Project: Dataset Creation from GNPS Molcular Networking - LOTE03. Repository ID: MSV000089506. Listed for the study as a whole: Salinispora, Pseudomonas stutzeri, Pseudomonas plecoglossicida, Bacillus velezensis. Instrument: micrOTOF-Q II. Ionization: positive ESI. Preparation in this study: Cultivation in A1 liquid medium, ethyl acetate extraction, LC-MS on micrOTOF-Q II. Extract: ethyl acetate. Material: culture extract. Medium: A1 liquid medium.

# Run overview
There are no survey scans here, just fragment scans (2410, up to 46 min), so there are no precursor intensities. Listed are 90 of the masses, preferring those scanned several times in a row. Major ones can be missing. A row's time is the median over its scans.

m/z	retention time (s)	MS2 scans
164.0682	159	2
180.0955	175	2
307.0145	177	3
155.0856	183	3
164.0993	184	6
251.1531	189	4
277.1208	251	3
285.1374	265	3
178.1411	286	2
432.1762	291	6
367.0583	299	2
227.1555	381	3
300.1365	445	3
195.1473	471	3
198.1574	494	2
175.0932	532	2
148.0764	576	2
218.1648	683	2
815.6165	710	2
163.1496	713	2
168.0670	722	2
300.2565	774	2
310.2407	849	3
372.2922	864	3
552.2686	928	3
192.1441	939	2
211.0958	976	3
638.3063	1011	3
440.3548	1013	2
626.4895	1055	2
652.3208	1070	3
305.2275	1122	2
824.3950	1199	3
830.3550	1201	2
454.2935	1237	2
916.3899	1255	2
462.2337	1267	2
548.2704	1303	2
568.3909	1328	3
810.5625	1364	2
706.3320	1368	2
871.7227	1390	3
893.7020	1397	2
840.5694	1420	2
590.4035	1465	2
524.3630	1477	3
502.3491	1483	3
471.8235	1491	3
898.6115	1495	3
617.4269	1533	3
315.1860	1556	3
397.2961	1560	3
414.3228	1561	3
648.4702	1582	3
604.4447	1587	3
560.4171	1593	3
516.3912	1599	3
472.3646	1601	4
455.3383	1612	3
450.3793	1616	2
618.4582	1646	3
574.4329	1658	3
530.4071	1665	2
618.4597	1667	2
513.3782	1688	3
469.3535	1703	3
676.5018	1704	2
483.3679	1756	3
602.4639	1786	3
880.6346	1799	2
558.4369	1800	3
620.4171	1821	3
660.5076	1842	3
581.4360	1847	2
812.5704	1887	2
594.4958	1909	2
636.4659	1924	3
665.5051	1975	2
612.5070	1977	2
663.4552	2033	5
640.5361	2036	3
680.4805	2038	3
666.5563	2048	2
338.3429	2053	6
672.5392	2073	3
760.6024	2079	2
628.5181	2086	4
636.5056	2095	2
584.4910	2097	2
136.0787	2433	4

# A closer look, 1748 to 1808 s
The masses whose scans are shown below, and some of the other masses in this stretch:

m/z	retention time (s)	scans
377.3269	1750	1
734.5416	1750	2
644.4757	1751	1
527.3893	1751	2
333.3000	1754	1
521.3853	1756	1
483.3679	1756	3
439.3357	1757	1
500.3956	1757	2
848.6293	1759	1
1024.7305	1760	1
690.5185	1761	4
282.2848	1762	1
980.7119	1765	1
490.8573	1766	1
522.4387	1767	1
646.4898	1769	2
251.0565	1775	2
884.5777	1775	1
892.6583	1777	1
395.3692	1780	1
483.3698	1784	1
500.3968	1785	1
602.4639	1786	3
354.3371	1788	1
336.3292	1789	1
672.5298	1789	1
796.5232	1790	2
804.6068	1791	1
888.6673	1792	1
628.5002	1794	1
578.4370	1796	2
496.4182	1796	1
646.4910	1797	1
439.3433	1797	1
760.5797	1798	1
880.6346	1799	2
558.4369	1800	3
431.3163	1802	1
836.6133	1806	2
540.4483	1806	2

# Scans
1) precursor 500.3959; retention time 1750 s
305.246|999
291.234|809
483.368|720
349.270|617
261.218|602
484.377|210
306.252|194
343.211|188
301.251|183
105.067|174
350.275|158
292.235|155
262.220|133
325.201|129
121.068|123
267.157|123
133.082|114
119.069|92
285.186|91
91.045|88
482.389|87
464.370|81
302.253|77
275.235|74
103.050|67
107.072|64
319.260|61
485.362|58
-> Losses from the precursor: NH3 to 483.368. Fragments with one fitting formula: 119.069 C5H11O3+. No formula scored well. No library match.

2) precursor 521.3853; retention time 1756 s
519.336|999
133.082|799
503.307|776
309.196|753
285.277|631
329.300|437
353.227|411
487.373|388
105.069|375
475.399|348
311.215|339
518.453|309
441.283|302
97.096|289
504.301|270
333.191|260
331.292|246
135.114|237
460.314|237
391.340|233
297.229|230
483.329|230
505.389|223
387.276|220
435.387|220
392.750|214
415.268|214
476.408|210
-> Losses from the precursor: C3H2O3 to 435.387. No formula scored well. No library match.

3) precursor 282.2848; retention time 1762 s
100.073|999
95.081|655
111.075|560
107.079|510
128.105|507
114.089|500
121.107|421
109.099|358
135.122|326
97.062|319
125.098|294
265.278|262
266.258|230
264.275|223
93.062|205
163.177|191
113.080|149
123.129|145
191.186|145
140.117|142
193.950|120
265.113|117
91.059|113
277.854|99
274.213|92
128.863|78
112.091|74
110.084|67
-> Losses from the precursor: H2O to 264.275. No formula scored well. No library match.

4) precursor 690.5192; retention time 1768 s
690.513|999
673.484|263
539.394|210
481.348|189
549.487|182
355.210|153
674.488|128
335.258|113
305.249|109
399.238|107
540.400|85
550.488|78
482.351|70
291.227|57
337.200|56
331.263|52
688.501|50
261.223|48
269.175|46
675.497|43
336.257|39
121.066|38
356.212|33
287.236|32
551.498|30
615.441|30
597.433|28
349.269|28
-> Best ion formula, uncertain: C37H72NO10+.
Annotated peaks:
- 121.066 C8H9O+
- 261.223 C18H29O+
- 269.175 C15H25O4+
- 287.236 C20H31O+
- 305.249 C20H33O2+
- 331.263 C22H35O2+
- 335.258 C21H35O3+
- 336.257 C20H34NO3+
- 337.200 C19H29O5+
- 549.487 C35H65O4+
- 551.498 C35H67O4+
- 597.433 C34H61O8+
- 615.441 C34H63O9+
- 673.484 C37H69O10+
- 690.513 C37H72NO10+ (precursor)

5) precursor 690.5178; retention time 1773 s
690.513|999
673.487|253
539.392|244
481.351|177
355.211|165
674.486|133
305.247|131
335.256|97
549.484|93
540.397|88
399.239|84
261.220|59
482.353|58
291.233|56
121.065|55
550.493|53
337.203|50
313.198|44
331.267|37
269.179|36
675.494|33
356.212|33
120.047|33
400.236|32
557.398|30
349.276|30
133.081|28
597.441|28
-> Best ion formula, uncertain: C37H72NO10+.
Annotated peaks:
- 121.065 C8H9O+
- 261.220 C18H29O+
- 291.233 C19H31O2+
- 305.247 C20H33O2+
- 331.267 C22H35O2+
- 335.256 C21H35O3+
- 337.203 C19H29O5+
- 349.276 C22H37O3+
- 355.211 C19H31O6+
- 549.484 C35H65O4+
- 597.441 C34H61O8+
- 673.487 C37H69O10+
- 674.486 C36H68NO10+
- 690.513 C37H72NO10+ (precursor)

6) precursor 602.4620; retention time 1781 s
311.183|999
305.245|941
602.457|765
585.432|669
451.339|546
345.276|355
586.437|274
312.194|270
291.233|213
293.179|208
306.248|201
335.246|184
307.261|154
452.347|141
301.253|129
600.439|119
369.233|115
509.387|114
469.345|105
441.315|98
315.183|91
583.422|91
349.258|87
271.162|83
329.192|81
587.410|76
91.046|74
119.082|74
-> Best ion formula, uncertain: C33H64NO8+.
Annotated peaks:
- 291.233 C19H31O2+
- 301.253 C21H33O+
- 305.245 C20H33O2+
- 307.261 C20H35O2+
- 312.194 C20H26NO2+
- 315.183 C16H27O6+
- 335.246 C17H35O6+
- 349.258 C18H37O6+
- 509.387 C30H53O6+
- 585.432 C33H61O8+
- 602.457 C33H64NO8+ (precursor)

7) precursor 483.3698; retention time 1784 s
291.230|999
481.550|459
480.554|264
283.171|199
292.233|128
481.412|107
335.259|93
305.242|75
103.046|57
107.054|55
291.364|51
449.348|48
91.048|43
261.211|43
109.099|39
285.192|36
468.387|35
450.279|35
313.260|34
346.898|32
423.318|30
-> Best ion formula, uncertain: C28H51O6+. Much of the strong signal is not assigned to this ion.

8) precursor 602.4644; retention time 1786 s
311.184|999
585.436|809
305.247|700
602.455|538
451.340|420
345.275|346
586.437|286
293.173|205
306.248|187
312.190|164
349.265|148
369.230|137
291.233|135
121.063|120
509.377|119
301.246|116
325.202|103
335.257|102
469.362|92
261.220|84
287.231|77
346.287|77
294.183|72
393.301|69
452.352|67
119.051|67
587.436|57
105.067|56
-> Losses from the precursor: NH3 to 585.436. No formula scored well. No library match.

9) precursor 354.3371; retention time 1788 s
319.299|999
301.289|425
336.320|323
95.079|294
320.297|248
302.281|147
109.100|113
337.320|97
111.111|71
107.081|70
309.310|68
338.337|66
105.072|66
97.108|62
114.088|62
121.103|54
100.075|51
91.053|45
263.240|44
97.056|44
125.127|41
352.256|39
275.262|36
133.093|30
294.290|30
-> Best ion formula, uncertain: C22H44NO2+. The call may need more than this one scan.
Annotated peaks:
- 91.053 C7H7+
- 100.075 C5H10NO+
- 105.072 C8H9+
- 109.100 C8H13+
- 121.103 C9H13+
- 301.289 C22H37+
- 319.299 C22H39O+
- 320.297 C21H38NO+

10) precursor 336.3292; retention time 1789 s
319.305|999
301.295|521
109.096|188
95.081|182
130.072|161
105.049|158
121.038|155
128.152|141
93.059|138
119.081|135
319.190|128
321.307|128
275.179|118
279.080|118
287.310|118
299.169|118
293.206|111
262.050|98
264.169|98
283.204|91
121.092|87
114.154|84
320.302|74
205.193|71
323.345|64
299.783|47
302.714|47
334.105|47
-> Best ion formula, uncertain: C22H42NO+. The call may need more than this one scan.

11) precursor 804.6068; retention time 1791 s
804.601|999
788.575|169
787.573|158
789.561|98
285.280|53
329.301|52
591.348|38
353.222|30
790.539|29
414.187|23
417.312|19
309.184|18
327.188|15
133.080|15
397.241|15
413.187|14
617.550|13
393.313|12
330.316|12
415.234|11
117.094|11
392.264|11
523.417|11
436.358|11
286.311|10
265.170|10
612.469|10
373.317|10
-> Best ion formula, uncertain: C40H86NO14+. This scan alone may not settle the call.
Annotated peaks:
- 285.280 C18H37O2+
- 286.311 C18H40NO+
- 309.184 C21H25O2+
- 330.316 C23H40N+
- 393.313 C28H41O+
- 415.234 C21H35O8+
- 417.312 C30H41O+
- 436.358 C30H46NO+
- 523.417 C28H59O8+
- 612.469 C31H66NO10+
- 787.573 C40H83O14+
- 788.575 C39H82NO14+
- 804.601 C40H86NO14+ (precursor)

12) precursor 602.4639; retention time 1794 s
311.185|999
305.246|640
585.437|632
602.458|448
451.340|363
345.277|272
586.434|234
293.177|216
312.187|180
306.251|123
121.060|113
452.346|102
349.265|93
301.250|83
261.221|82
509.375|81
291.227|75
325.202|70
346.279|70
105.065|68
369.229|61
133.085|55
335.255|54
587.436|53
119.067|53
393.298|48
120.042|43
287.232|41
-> Best ion formula, uncertain: C33H64NO8+.
Annotated peaks:
- 261.221 C18H29O+
- 293.177 C17H25O4+
- 301.250 C21H33O+
- 305.246 C20H33O2+
- 311.185 C17H27O5+
- 325.202 C18H29O5+
- 585.437 C33H61O8+
- 586.434 C32H60NO8+
- 602.458 C33H64NO8+ (precursor)

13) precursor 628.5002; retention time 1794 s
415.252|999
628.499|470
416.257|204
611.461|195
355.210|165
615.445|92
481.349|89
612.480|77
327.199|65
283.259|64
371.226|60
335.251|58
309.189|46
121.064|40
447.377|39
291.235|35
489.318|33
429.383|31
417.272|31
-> Likely formula C32H66O10 ([M+NH4]+, ion C32H70NO10+). This scan alone may not settle the call.
Annotated peaks:
- 371.226 C16H35O9+
- 415.252 C18H39O10+
- 628.499 C32H70NO10+ (precursor)
Candidates for C32H66O10 [M+NH4]+, with the chance of each:
- CCCCCCCCCCCCCCOCCOCCOCCOCCOCCOCCOCCOCCOCCO 31%
- CCCCCCCCCCCCC(C)OCCOCCOCCOCCOCCOCCOCCOCCOCCO (in silico) 3%
- something else 66%

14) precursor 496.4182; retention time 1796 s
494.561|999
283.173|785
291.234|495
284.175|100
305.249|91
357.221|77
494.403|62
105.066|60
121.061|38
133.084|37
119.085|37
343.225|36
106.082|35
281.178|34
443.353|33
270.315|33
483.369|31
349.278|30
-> Best ion formula, uncertain: C26H58NO7+. This scan alone may not settle the call. Much of the strong signal is not assigned to this ion.

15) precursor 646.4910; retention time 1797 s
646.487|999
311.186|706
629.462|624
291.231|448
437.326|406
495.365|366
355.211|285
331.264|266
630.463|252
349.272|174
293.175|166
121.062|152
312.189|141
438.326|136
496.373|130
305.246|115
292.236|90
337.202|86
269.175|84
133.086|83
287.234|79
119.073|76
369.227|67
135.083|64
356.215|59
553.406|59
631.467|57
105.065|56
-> Best ion formula, uncertain: C35H68NO9+.
Annotated peaks:
- 269.175 C15H25O4+
- 287.234 C20H31O+
- 291.231 C19H31O2+
- 293.175 C17H25O4+
- 305.246 C20H33O2+
- 311.186 C17H27O5+
- 331.264 C22H35O2+
- 337.202 C19H29O5+
- 349.272 C22H37O3+
- 355.211 C19H31O6+
- 553.406 C32H57O7+
- 629.462 C35H65O9+
- 646.487 C35H68NO9+ (precursor)

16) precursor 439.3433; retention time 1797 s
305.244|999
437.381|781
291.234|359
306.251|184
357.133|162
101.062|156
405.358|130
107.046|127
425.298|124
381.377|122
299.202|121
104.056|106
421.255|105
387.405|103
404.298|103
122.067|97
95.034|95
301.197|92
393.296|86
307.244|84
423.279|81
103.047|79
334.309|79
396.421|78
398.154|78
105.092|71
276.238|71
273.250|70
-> Losses from the precursor: H2S to 405.358. Fragments with one fitting formula: 105.092 C5H13O2+, 95.034 C3H3N4+. No formula scored well. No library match.

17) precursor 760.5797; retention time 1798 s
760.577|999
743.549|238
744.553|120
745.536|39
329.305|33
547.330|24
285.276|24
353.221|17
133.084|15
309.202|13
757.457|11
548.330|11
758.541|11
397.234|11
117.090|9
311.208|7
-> Best ion formula, uncertain: C38H82NO13+.
Annotated peaks:
- 285.276 C18H37O2+
- 329.305 C20H41O3+
- 397.234 C25H33O4+
- 547.330 C24H51O13+
- 548.330 C23H50NO13+
- 743.549 C38H79O13+
- 744.553 C37H78NO13+
- 760.577 C38H82NO13+ (precursor)

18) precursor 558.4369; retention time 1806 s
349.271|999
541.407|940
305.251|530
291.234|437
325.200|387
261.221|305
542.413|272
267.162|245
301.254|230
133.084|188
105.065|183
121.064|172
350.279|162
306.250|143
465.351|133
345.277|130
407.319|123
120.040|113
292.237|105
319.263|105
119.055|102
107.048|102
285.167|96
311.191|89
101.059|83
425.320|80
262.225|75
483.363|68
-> Losses from the precursor: NH3 to 541.407. Fragments with one fitting formula: 105.065 C3H9N2O2+. No formula scored well. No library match.

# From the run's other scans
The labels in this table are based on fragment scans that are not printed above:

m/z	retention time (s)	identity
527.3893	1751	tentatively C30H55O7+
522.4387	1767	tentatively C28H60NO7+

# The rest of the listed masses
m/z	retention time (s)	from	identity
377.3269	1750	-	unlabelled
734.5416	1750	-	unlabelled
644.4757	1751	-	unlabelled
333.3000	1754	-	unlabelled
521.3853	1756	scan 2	unlabelled
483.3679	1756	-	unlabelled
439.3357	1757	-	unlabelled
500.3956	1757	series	likely a PEG-type polymer or detergent, one of a series 44.026 Da apart in neutral mass
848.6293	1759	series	likely a PEG-type polymer or detergent, one of a series 44.026 Da apart in neutral mass
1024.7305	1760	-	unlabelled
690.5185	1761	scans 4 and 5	tentatively C37H72NO10+
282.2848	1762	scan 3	unlabelled
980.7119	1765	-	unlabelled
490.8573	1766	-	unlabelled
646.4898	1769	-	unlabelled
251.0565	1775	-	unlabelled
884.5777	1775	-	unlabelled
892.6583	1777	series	likely a PEG-type polymer or detergent, one of a series 44.026 Da apart in neutral mass
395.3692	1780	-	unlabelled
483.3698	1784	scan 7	tentatively C28H51O6+ (the spectrum may be mixed)
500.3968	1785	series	likely a PEG-type polymer or detergent, one of a series 44.026 Da apart in neutral mass
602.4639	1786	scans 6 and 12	tentatively C33H64NO8+
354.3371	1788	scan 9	tentatively C22H44NO2+
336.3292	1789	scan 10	tentatively C22H42NO+
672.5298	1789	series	likely a PEG-type polymer or detergent, one of a series 44.026 Da apart in neutral mass
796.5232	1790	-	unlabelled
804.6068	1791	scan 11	tentatively C40H86NO14+, in a PEG-type series, so probably a contaminant
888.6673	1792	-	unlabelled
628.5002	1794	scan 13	probably C32H66O10 [M+NH4]+, in a PEG-type series, so probably a contaminant
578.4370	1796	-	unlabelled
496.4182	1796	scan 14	tentatively C26H58NO7+ (the spectrum may be mixed)
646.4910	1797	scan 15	tentatively C35H68NO9+
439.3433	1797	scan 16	unlabelled
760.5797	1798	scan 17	tentatively C38H82NO13+, in a PEG-type series, so probably a contaminant
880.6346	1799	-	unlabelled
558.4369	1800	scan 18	unlabelled
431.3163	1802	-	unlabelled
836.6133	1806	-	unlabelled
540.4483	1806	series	likely a PEG-type polymer or detergent, one of a series 44.026 Da apart in neutral mass